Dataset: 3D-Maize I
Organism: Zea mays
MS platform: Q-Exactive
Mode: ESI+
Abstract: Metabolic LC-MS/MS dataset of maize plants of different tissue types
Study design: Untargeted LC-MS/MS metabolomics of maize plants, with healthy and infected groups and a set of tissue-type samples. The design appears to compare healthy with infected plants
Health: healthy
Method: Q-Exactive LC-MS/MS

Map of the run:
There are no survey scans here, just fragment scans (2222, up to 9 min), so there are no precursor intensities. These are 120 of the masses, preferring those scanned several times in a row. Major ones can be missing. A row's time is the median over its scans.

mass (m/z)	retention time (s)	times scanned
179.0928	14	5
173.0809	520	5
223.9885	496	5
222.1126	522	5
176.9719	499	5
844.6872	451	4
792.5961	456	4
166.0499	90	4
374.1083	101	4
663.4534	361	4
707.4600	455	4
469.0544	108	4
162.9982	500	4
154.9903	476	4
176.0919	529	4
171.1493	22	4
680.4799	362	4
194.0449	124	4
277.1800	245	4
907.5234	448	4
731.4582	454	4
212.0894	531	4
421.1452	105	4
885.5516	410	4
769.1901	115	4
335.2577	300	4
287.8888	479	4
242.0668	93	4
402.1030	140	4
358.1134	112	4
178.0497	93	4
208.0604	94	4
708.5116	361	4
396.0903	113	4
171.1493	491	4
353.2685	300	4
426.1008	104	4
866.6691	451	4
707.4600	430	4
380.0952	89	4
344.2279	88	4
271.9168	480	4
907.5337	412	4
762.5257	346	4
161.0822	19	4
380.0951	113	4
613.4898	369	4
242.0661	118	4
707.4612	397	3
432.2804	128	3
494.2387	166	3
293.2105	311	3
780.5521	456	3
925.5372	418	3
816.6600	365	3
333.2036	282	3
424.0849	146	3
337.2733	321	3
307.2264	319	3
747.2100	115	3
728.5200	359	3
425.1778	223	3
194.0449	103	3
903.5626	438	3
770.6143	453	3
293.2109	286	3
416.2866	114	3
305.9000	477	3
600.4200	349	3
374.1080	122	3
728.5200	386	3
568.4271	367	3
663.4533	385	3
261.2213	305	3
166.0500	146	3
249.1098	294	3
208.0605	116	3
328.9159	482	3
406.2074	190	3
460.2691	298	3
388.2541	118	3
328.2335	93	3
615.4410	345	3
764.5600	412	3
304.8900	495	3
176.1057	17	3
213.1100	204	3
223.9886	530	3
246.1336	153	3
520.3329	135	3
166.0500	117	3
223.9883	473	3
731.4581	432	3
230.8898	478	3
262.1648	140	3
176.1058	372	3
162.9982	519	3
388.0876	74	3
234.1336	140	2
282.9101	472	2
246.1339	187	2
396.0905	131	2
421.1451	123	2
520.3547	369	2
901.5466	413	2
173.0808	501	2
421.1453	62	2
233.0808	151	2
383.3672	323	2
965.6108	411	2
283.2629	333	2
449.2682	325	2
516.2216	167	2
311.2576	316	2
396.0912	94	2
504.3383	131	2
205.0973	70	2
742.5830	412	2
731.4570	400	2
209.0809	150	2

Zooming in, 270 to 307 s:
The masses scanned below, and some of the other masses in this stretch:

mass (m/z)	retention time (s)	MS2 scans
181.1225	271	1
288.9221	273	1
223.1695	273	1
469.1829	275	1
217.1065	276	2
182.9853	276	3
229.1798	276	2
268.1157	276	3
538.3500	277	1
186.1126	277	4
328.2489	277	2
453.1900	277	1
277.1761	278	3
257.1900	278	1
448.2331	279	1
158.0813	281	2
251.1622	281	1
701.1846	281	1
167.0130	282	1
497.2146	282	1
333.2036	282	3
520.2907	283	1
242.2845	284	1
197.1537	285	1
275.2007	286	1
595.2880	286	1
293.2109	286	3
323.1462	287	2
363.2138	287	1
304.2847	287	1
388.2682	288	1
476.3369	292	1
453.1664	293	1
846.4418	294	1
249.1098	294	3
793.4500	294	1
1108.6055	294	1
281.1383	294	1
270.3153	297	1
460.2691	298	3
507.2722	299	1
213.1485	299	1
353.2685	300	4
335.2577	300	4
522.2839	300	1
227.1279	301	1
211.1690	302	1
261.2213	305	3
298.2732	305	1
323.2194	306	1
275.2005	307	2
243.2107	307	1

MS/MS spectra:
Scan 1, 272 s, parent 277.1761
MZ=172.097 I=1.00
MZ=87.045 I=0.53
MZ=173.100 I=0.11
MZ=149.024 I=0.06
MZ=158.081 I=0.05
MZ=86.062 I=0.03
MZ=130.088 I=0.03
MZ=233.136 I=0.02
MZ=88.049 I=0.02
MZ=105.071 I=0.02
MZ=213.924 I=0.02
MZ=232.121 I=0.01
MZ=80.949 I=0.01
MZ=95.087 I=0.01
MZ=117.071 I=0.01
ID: Ion formula probably C12H25N2O5+.
Peak assignments:
- 87.045: C4H7O2+
- 149.024: C8H5O3+
- 158.081: C7H12NO3+
- 172.097: C8H14NO3+

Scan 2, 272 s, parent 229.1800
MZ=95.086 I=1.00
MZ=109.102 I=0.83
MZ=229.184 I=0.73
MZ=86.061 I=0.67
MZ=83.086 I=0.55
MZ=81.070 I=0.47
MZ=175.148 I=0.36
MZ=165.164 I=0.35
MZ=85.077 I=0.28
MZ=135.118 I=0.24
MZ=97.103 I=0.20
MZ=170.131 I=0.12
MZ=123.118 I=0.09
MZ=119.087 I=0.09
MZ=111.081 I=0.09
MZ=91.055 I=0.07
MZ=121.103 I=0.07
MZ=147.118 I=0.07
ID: Precursor loses 3 H2O to 175.148, CH2O2 + H2O to 165.164. Low-mass fragments fit 165.164 C12H21+, 123.118 C9H15+, 111.081 C7H11O+, 109.102 C8H13+, 95.086 C7H11+, 83.086 C6H11+, 81.070 C6H9+. No confident formula. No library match.

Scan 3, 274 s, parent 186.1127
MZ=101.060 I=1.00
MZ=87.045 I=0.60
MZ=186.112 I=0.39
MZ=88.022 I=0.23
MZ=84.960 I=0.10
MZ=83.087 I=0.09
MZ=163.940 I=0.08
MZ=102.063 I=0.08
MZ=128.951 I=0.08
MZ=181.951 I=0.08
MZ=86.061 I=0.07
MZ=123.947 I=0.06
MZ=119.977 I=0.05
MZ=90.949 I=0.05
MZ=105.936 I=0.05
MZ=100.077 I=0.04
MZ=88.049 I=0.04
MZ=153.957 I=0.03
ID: Ion formula probably C9H16NO3+.
Peak assignments:
- 87.045: C4H7O2+
- 101.060: C5H9O2+
- 186.112: C9H16NO3+ precursor

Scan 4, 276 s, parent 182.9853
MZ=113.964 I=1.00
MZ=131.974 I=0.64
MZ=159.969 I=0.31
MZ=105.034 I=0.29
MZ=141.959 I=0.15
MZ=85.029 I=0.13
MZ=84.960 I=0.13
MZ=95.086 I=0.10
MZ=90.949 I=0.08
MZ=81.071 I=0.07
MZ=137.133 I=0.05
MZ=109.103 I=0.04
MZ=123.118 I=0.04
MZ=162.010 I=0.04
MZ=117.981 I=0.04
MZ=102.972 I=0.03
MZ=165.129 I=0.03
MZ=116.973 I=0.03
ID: Reads as inorganic or metal-containing ion.

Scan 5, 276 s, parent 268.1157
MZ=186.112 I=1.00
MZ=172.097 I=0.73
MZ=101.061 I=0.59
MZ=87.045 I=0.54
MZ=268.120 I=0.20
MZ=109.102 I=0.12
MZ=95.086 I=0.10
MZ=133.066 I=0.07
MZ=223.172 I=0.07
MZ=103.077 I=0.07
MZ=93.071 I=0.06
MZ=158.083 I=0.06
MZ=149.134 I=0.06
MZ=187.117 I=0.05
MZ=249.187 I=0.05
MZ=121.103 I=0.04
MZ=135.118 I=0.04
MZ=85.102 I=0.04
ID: Ion formula probably C11H19NNaO5+. Another ion of the same compound would help confirm this.
Peak assignments:
- 85.102: C6H13+
- 87.045: C4H7O2+
- 95.086: C7H11+
- 103.077: C5H11O2+
- 109.102: C8H13+
- 133.066: C9H9O+
- 135.118: C10H15+
- 158.083: C7H12NO3+
- 172.097: C8H14NO3+
- 186.112: C9H16NO3+

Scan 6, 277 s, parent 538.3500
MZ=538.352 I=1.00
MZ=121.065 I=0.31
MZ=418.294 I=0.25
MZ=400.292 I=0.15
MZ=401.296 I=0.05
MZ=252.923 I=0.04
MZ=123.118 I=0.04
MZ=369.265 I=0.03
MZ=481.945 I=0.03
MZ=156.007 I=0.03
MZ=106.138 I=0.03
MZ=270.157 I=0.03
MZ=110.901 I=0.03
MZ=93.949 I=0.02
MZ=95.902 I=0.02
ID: Composition C26H53NO8P+; not identified further. This scan alone may not settle the call.

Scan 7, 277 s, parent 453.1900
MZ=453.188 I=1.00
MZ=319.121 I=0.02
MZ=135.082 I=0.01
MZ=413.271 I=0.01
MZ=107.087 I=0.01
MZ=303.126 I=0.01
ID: Composition C24H30NaO7+; not identified further. This scan alone may not settle the call.

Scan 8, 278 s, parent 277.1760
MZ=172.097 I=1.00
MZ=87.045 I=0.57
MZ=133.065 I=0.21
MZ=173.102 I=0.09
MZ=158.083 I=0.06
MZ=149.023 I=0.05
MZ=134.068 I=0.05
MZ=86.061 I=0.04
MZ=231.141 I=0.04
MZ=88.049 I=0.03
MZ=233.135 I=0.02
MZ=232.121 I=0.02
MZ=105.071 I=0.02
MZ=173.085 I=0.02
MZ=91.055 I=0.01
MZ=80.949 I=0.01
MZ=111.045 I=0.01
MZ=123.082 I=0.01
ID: Ion formula probably C12H25N2O5+.
Peak assignments:
- 87.045: C4H7O2+
- 133.065: C9H9O+
- 149.023: C8H5O3+
- 172.097: C8H14NO3+

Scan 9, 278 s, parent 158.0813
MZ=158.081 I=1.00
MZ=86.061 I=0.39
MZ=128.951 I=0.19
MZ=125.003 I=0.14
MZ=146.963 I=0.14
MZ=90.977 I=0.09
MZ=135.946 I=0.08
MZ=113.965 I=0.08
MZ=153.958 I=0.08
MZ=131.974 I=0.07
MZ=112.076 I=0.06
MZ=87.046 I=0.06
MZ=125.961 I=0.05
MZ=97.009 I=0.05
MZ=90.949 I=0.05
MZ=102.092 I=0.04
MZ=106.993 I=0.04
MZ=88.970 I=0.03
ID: Reads as inorganic or metal-containing ion. This scan alone may not settle the call.

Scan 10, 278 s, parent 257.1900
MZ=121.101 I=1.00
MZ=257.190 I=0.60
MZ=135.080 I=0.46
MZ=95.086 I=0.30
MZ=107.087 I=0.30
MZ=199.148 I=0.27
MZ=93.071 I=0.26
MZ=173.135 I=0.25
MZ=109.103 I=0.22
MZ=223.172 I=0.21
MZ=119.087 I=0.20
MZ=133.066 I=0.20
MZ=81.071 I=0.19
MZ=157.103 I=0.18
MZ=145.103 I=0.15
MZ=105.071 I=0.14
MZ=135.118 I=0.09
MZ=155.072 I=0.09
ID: Ion formula probably C18H25O+. This scan alone may not settle the call.
Peak assignments:
- 95.086: C7H11+
- 105.071: C8H9+
- 121.101: C9H13+
- 133.066: C9H9O+
- 135.080: C9H11O+
- 135.118: C10H15+
- 199.148: C15H19+
- 257.190: C18H25O+ precursor
Candidates, with the chance of each:
- CC12CCC3C(C=C4C=CCCC43C)C1CCC2=O as [M+H]+ (0.15)
- Nandrolone, CC12CCC3C4CCC(=O)C=C4CCC3C1CCC2O as [M+H-H2O]+ (0.06)
- other (0.79)

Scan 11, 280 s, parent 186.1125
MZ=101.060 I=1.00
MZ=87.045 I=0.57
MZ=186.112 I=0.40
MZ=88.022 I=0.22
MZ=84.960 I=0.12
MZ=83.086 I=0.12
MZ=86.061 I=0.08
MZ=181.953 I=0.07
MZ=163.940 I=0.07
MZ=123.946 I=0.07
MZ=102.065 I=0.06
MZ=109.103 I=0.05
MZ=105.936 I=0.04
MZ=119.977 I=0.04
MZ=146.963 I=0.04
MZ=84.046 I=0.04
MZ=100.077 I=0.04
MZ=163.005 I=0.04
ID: Ion formula probably C9H16NO3+.
Peak assignments:
- 83.086: C6H11+
- 86.061: C4H8NO+
- 87.045: C4H7O2+
- 101.060: C5H9O2+
- 186.112: C9H16NO3+ precursor

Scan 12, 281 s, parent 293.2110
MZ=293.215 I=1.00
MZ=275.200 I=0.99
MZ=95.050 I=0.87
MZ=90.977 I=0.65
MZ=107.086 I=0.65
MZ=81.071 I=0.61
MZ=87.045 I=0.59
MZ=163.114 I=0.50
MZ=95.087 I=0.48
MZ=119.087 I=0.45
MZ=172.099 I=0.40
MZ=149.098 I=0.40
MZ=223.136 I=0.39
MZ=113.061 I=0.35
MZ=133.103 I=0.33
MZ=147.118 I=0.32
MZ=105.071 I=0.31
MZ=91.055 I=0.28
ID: Precursor loses H2O to 275.200. Low-mass fragments fit 107.086 C8H11+, 95.050 C6H7O+, 87.045 C4H7O2+, 81.071 C6H9+. No confident formula. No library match.

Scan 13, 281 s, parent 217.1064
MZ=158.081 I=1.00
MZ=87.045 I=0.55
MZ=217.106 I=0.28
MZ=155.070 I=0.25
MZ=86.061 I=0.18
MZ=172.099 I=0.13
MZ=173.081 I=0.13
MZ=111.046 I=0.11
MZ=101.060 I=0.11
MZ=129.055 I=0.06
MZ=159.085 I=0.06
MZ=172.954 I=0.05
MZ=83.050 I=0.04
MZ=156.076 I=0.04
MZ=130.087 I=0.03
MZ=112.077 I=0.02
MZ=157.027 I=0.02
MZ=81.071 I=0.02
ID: Tentatively Azimexon, CC(C)(N1CC1C#N)N1CC1C(N)=O (C9H14N4O, [M+Na]+). The call may need more than this one scan.
Peak assignments:
- 86.061: C4H8NO+
- 158.081: C8H11N2Na+•
- 173.081: C7H10N4Na+
- 217.106: C9H14N4NaO+ precursor
Candidates for C9H14N4O [M+Na]+, with the chance of each:
- Azimexon, CC(C)(N1CC1C#N)N1CC1C(N)=O (0.54)
- other (0.46)

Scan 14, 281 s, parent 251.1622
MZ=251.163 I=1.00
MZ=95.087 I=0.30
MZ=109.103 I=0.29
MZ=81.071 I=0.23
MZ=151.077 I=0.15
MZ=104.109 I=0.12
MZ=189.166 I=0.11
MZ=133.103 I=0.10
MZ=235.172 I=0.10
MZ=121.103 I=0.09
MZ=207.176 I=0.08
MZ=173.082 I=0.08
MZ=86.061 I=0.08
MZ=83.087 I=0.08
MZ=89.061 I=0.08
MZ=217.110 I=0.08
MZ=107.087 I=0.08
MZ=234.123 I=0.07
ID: Composition C13H24NaO3+; not identified further. Another ion of the same compound would help confirm this.

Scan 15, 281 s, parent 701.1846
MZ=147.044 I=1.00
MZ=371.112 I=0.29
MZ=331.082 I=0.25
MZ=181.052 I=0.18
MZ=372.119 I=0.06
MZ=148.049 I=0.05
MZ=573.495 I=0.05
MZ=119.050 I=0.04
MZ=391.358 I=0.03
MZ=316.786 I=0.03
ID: Ion formula probably C37H33O14+. This scan alone may not settle the call.
Peak assignments:
- 147.044: C9H7O2+
- 331.082: C17H15O7+
- 371.112: C20H19O7+

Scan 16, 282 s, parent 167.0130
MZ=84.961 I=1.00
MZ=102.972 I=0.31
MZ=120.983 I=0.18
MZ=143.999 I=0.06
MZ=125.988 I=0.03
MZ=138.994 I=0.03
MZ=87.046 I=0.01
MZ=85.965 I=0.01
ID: Reads as inorganic or metal-containing ion.

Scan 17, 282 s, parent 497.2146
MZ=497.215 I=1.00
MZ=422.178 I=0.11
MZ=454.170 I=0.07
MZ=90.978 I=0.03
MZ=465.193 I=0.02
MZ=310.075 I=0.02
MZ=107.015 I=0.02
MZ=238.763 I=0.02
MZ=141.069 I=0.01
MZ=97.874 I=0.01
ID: Composition C26H34NaO8+; not identified further. This scan alone may not settle the call.

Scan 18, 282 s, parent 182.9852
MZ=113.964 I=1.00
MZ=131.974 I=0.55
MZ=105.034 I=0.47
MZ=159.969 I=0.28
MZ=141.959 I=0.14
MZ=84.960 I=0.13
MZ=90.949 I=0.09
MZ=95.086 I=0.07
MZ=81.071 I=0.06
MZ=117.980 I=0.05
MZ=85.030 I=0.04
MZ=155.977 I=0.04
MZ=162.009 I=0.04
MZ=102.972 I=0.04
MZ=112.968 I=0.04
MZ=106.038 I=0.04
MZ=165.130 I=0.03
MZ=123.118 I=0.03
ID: Reads as inorganic or metal-containing ion.

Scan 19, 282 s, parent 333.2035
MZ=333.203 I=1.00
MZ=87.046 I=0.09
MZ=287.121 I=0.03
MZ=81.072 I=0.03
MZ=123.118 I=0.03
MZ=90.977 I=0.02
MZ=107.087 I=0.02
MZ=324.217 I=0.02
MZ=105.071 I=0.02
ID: Composition C18H30NaO4+; not identified further. Another ion of the same compound would help confirm this.

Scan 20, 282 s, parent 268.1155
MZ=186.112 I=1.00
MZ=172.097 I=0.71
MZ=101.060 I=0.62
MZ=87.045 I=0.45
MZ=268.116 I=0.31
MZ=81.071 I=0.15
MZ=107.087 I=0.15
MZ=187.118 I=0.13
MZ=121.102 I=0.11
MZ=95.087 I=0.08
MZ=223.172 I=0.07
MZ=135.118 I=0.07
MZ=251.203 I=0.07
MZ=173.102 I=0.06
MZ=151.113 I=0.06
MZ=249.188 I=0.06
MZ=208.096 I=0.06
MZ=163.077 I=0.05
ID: Ion formula probably C11H19NNaO5+. Another ion of the same compound would help confirm this.
Peak assignments:
- 87.045: C4H7O2+
- 95.087: C7H11+
- 101.060: C5H9O2+
- 107.087: C8H11+
- 121.102: C9H13+
- 172.097: C8H14NO3+
- 186.112: C9H16NO3+
- 268.116: C11H19NNaO5+ precursor

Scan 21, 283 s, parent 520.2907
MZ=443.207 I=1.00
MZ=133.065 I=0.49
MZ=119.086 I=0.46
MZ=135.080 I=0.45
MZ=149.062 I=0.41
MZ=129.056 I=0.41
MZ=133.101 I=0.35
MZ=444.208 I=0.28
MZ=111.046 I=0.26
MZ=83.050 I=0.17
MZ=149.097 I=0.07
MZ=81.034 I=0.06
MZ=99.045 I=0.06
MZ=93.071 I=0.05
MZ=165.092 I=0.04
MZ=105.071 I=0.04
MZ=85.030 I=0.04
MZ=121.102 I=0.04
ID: Likely formula C28H38O8 ([M+NH4]+, ion C28H42NO8+).
Peak assignments:
- 81.034: C5H5O+
- 93.071: C7H9+
- 99.045: C5H7O2+
- 119.086: C9H11+
- 133.065: C9H9O+
- 133.101: C10H13+
- 135.080: C9H11O+
- 149.097: C10H13O+
- 165.092: C10H13O2+
- 443.207: C25H31O7+

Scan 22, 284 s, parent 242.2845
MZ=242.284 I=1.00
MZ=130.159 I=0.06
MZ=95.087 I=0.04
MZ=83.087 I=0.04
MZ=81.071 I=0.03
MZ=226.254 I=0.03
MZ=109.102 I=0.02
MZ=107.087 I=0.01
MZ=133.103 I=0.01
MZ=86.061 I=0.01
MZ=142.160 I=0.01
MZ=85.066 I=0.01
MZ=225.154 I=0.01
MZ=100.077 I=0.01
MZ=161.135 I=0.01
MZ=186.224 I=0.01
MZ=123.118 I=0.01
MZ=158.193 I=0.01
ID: Ion formula probably C16H36N+.

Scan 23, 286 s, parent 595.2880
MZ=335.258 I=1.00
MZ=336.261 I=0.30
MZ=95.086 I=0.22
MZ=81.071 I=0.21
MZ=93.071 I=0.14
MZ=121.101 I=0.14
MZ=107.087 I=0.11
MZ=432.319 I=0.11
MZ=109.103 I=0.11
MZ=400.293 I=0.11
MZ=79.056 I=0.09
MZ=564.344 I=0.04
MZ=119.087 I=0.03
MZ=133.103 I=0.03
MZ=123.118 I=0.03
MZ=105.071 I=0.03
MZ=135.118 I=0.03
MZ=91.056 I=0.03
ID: A weak lead: LPI 18:3, C27H47O12P, [M+H]+. Another ion of the same compound would help confirm this.
Peak assignments:
- 95.086: C7H11+
- 121.101: C9H13+
- 335.258: C21H35O3+

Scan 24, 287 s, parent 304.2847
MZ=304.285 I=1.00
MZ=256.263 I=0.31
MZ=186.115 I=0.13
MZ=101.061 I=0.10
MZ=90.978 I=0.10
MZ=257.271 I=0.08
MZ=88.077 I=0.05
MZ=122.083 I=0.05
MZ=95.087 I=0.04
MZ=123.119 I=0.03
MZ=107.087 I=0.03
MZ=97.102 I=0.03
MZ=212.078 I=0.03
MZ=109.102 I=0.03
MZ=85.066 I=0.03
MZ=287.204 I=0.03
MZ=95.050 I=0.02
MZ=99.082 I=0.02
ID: Ion formula probably C17H38NO3+. This scan alone may not settle the call.

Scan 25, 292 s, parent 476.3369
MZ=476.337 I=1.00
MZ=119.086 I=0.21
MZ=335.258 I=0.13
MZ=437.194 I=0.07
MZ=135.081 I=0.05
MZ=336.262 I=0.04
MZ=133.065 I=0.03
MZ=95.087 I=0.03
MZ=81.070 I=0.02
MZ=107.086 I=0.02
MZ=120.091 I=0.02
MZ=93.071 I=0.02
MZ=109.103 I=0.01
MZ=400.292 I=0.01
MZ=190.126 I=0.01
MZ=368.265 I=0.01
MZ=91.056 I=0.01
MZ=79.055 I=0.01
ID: Low-mass fragments fit 119.086 C9H11+, 107.086 C8H11+, 81.070 C6H9+. No confident formula. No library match.

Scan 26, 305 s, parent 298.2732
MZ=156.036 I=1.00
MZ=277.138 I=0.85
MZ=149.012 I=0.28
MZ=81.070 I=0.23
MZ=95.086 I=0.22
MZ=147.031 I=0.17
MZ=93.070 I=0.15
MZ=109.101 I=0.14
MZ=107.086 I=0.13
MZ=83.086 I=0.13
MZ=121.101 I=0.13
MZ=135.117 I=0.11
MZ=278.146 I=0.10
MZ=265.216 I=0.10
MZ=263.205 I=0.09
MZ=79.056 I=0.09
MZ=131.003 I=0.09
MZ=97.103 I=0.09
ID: Composition C18H36NO2+; not identified further. This scan alone may not settle the call. Some main peaks are unassigned, so the spectrum may be mixed.

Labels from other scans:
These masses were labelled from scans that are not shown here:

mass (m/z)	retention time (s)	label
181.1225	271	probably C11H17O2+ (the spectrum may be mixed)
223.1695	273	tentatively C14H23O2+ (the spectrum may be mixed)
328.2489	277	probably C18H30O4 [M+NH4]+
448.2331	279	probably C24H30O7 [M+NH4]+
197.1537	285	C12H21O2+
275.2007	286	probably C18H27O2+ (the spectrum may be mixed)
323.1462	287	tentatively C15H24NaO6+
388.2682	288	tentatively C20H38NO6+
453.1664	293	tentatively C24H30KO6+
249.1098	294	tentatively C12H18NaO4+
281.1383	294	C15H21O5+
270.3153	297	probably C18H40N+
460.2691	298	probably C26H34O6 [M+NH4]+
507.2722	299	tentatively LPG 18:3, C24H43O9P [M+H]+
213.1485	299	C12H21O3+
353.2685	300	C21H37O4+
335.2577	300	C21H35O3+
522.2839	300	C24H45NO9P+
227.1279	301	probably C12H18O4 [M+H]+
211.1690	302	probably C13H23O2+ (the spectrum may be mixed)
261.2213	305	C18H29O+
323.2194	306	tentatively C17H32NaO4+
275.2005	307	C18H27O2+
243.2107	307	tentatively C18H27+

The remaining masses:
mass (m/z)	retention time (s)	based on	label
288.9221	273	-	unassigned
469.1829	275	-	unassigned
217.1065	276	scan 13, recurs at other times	tentatively Azimexon, C9H14N4O [M+Na]+ (perhaps background, or a peak's tail)
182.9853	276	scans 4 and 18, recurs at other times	probably an inorganic or metal-containing ion (perhaps background, or a peak's tail)
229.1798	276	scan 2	unassigned
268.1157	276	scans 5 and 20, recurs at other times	tentatively C11H19NNaO5+ (perhaps background, or a peak's tail)
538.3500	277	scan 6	probably C26H53NO8P+
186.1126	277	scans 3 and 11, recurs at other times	tentatively C9H16NO3+ (perhaps background, or a peak's tail)
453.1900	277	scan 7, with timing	probably [M+Na]+ of the molecule that gives 448.2331 (C24H30O7)
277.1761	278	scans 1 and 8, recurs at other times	tentatively C12H25N2O5+ (perhaps background, or a peak's tail)
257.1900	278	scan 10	tentatively C18H25O+
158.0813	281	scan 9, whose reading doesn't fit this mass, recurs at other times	unassigned (perhaps background, or a peak's tail)
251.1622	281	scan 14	probably C13H24NaO3+
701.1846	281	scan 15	tentatively C37H33O14+
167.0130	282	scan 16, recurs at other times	probably an inorganic or metal-containing ion (perhaps background, or a peak's tail)
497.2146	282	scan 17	probably C26H34NaO8+
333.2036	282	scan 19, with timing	probably [M+Na]+ of the molecule that gives 328.2489 (C18H30O4)
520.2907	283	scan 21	probably C28H38O8 [M+NH4]+
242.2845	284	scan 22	tentatively C16H36N+
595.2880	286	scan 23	tentatively LPI 18:3, C27H47O12P [M+H]+
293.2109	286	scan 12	unassigned
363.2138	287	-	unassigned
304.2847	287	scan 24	tentatively C17H38NO3+
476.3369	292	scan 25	unassigned
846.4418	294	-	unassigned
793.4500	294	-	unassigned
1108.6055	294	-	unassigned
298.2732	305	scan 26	probably C18H36NO2+ (the spectrum may be mixed)

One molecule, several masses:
- At 277 s, 2 masses probably come from one molecule, C18H30O4: 328.2489 [M+NH4]+ and 333.2036 [M+Na]+.
- At 279 s, 2 masses probably come from one molecule, C24H30O7: 448.2331 [M+NH4]+ and 453.1900 [M+Na]+.